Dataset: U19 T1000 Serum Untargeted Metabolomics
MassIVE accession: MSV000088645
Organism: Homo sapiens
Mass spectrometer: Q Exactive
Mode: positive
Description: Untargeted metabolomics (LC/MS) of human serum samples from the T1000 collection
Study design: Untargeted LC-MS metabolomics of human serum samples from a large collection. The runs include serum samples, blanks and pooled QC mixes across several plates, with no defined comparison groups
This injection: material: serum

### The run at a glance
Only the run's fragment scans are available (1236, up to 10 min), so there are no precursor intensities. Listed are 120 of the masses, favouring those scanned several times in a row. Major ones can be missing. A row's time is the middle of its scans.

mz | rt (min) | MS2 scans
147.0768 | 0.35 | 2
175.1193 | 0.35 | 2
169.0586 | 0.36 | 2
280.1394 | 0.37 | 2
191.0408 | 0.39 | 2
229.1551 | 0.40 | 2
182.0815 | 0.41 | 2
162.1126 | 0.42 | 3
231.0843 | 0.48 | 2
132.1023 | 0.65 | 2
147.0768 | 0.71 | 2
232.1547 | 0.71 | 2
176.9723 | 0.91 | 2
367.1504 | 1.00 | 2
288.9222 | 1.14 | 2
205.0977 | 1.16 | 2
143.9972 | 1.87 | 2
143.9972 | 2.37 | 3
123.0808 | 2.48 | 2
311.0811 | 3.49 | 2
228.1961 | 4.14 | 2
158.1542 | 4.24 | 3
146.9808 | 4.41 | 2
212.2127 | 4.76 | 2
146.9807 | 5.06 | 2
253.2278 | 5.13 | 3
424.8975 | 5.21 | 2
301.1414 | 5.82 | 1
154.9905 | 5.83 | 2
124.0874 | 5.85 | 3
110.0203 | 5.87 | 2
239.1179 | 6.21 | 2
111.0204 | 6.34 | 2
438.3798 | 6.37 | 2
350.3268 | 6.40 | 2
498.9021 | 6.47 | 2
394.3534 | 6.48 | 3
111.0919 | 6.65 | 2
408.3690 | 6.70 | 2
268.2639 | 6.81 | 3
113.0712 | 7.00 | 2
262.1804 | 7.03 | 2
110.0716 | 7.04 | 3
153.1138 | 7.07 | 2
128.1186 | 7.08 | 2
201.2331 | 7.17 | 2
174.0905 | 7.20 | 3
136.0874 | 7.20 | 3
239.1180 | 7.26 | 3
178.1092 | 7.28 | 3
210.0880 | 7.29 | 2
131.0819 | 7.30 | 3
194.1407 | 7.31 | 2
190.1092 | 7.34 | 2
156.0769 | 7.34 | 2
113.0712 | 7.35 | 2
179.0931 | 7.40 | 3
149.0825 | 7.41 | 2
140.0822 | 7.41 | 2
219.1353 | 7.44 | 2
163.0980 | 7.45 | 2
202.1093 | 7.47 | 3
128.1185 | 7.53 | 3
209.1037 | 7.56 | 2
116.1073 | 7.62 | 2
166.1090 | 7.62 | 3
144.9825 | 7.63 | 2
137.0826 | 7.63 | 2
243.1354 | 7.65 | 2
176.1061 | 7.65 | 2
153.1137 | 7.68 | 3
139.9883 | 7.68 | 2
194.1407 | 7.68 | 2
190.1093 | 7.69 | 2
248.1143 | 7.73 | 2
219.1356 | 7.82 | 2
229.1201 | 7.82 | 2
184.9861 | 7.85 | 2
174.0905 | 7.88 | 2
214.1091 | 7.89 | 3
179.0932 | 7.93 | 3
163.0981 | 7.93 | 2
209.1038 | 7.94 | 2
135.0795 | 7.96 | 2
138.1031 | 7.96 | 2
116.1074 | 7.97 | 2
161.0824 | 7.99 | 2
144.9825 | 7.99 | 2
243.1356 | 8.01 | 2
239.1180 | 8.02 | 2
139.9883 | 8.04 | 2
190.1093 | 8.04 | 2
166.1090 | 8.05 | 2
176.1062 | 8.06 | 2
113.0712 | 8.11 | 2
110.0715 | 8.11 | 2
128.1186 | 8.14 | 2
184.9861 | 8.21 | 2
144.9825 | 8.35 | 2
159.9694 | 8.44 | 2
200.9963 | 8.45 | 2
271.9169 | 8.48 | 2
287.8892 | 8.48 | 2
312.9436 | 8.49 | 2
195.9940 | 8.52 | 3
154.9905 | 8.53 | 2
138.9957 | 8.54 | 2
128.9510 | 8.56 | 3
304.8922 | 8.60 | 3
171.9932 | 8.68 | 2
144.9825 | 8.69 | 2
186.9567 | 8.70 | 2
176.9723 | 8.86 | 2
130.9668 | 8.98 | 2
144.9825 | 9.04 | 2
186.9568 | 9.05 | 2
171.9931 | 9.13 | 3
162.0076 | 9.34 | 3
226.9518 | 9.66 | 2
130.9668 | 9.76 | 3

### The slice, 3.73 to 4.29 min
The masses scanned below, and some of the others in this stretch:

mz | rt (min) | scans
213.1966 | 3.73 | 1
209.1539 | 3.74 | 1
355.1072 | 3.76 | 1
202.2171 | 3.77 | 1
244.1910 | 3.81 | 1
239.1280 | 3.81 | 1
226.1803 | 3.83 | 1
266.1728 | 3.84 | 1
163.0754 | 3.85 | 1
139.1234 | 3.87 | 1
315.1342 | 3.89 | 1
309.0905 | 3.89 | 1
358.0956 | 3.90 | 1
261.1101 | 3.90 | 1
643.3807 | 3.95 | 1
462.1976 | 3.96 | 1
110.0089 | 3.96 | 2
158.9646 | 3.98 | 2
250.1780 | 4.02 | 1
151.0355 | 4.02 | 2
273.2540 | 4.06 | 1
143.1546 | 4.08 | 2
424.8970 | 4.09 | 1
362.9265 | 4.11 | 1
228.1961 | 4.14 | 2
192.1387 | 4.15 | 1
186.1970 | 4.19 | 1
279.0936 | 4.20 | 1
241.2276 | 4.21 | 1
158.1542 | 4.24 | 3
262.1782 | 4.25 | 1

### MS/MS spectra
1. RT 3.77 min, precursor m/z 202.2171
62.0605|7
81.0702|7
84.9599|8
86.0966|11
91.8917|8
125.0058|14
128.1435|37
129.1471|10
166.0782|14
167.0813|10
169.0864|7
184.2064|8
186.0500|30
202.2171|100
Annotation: Ion C12H28NO+, likely [M+H]+ of C12H27NO; structure open.

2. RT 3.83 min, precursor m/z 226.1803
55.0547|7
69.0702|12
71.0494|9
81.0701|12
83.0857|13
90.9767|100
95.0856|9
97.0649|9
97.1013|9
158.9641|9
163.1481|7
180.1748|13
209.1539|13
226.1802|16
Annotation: Tentative composition C13H24NO2+. Much of the strong signal is not assigned to this ion.

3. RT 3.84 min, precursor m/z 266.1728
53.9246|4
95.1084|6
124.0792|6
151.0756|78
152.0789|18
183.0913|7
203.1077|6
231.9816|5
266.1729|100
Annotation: The ion is C13H25NNaO3+. Another ion of the same compound would help confirm this.

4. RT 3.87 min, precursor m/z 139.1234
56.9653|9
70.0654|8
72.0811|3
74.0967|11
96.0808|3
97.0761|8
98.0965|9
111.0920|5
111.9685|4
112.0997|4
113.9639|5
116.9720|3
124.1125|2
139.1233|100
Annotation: Tentative composition C8H15N2+. The call may need more than this one scan. Estimated probability 0.76.
Peaks: 70.0654 C4H8N+; 72.0811 C4H10N+; 74.0967 C4H12N+; 96.0808 C6H10N+; 97.0761 C5H9N2+; 98.0965 C6H12N+; 111.0920 C6H11N2+; 139.1233 precursor

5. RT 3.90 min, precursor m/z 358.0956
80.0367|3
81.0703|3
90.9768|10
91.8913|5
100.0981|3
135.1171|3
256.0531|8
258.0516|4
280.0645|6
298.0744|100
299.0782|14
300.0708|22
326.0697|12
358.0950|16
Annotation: Ion C18H17ClN3O3+, likely [M+H]+ of C18H16ClN3O3; structure open. Estimated probability 0.70.
Peaks: 256.0531 C15H11ClNO+; 280.0645 C16H11ClN3+; 298.0744 C16H13ClN3O+; 326.0697 C17H13ClN3O2+; 358.0950 precursor

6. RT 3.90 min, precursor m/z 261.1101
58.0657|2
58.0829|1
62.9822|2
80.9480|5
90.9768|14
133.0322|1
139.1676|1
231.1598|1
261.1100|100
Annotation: Reads as inorganic or metal-containing ion. Estimated probability 0.80.

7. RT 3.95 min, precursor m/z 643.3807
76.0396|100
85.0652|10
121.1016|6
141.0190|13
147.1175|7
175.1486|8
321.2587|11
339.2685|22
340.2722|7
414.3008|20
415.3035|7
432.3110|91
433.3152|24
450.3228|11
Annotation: [M+NH4]+ of C32H51NO11; a weak lead is Glycochenodeoxycholic acid 3-glucuronide, CC(CCC(=O)NCC(=O)O)C1CCC2C3C(O)CC4CC(OC5OC(C(=O)O)C(O)C(O)C5O)CCC4(C)C3CCC12C or something close to it. Estimated probability 0.52.
Possible structures for C32H51NO11 [M+NH4]+ (probability): Glycochenodeoxycholic acid 3-glucuronide, CC(CCC(=O)NCC(=O)O)C1CCC2C3C(O)CC4CC(OC5OC(C(=O)O)C(O)C(O)C5O)CCC4(C)C3CCC12C 0.33; not listed 0.67
Peaks: 76.0396 C2H6NO2+; 85.0652 C5H9O+; 121.1016 C9H13+; 141.0190 C6H5O4+; 147.1175 C11H15+; 175.1486 C13H19+; 321.2587 C24H33+; 339.2685 C24H35O+; 414.3008 C26H40NO3+; 432.3110 C26H42NO4+; 450.3228 C26H44NO5+

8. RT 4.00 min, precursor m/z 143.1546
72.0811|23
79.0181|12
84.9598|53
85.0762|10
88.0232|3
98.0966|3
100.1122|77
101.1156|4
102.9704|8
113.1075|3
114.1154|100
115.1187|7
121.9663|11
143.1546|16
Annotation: Ion C8H19N2+, likely [M+H]+ of C8H18N2; structure open. Estimated probability 0.75.
Peaks: 72.0811 C4H10N+; 85.0762 C4H9N2+; 100.1122 C6H14N+; 143.1546 precursor

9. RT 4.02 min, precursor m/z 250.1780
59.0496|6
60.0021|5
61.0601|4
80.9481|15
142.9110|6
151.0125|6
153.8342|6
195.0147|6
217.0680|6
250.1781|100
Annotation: The ion is C13H25NNaO2+. Another ion of the same compound would help confirm this.

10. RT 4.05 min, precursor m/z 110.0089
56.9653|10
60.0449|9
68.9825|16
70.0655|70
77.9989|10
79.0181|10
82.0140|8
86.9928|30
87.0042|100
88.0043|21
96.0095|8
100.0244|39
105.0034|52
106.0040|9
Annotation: Reads as magnesium adduct ion (MgC3H4NO2+). Estimated probability 0.78.

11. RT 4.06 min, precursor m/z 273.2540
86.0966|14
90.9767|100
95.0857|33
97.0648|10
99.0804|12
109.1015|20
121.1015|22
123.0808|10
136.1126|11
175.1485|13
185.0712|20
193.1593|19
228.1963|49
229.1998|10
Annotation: Precursor loses C2H7N to 228.1963. Small ions: 109.1015 C8H13+, 99.0804 C6H11O+, 95.0857 C7H11+, 86.0966 C5H12N+.

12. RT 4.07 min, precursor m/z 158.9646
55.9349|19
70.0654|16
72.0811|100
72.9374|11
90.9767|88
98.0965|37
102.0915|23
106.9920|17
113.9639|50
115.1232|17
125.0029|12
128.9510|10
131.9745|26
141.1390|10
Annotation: Reads as salt cluster ion. A better scan would help confirm this. Estimated probability 0.78.

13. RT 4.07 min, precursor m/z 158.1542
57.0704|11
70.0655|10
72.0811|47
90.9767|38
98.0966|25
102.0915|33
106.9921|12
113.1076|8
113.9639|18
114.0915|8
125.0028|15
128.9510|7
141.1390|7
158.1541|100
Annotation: Ion C9H20NO+, likely [M+H]+ of C9H19NO; structure open. Estimated probability 0.90.
Possible structures for C9H19NO [M+H]+ (probability): N-(2-methylpropyl)pentanamide, CCCCC(=O)NCC(C)C 0.11; 3-methyl-N-(2-methylpropyl)butanamide, CC(C)CNC(=O)CC(C)C 0.08; N,N-dibutylformamide, CCCCN(C=O)CCCC 0.04; not listed 0.77
Peaks: 57.0704 C4H9+; 70.0655 C4H8N+; 72.0811 C4H10N+; 98.0966 C6H12N+; 102.0915 C5H12NO+; 114.0915 C6H12NO+; 158.1541 precursor

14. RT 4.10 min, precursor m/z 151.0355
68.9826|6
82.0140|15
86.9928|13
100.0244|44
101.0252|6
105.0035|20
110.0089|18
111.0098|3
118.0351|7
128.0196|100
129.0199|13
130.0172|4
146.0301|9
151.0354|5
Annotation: Reads as magnesium adduct ion (MgC5H7N2O2+). Estimated probability 0.79.

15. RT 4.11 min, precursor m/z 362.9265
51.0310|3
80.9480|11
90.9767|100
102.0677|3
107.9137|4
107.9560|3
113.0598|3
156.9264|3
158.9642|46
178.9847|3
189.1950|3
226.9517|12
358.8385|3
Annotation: Reads as salt cluster ion. Estimated probability 0.94.

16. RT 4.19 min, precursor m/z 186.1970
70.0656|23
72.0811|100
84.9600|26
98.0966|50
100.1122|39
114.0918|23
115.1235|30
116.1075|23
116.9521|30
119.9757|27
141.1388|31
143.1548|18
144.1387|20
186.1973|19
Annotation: Ion C10H24N3+, likely [M+H]+ of C10H23N3; structure open. Estimated probability 0.82.
Peaks: 70.0656 C4H8N+; 72.0811 C4H10N+; 98.0966 C6H12N+; 100.1122 C6H14N+; 115.1235 C6H15N2+; 141.1388 C8H17N2+; 143.1548 C8H19N2+; 186.1973 precursor

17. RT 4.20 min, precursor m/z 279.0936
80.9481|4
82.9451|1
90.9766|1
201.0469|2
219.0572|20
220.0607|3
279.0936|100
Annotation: Tentative composition C18H16OP+.

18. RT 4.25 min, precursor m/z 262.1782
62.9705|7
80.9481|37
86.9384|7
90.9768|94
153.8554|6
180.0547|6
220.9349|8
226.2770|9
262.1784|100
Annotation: Reads as inorganic or metal-containing ion. Estimated probability 0.80.

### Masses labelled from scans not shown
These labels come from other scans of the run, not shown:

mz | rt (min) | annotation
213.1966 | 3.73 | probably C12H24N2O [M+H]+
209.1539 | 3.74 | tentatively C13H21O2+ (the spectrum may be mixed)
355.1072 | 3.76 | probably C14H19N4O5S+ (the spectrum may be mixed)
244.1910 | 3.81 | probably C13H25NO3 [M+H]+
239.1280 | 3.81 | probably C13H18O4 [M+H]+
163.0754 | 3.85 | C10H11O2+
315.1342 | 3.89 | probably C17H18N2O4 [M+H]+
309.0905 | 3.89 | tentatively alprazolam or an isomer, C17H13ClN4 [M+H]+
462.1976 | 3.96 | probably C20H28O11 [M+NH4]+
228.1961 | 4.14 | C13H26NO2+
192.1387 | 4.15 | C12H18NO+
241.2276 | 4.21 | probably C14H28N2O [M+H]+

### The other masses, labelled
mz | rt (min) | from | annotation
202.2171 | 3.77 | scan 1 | probably C12H27NO [M+H]+
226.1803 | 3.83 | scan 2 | tentatively C13H24NO2+ (the spectrum may be mixed)
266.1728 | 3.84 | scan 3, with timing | probably [M+Na]+ of the molecule that gives 244.1910 (C13H25NO3)
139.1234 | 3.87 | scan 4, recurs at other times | tentatively C8H15N2+ (perhaps background, or a peak's tail)
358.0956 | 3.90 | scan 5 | probably C18H16ClN3O3 [M+H]+
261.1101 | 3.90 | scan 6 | probably an inorganic or metal-containing ion
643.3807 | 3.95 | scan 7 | tentatively Glycochenodeoxycholic acid 3-glucuronide or an isomer, C32H51NO11 [M+NH4]+
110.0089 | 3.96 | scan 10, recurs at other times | probably a magnesium adduct ion (perhaps background, or a peak's tail)
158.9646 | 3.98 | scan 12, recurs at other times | probably a salt cluster ion (perhaps background, or a peak's tail)
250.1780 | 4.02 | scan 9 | probably C13H25NNaO2+
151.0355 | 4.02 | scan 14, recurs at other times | probably a magnesium adduct ion (perhaps background, or a peak's tail)
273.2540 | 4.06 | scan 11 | unlabelled
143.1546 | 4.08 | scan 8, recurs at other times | probably C8H18N2 [M+H]+ (perhaps background, or a peak's tail)
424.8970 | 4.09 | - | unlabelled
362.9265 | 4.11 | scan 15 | probably a salt cluster ion
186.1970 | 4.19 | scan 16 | probably C10H23N3 [M+H]+
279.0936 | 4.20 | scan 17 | tentatively C18H16OP+
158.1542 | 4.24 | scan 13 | probably C9H19NO [M+H]+
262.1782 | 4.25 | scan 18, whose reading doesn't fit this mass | unlabelled

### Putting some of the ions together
- At 3.81 min, 2 masses probably come from one molecule, C13H25NO3: 244.1910 [M+H]+ and 266.1728 [M+Na]+.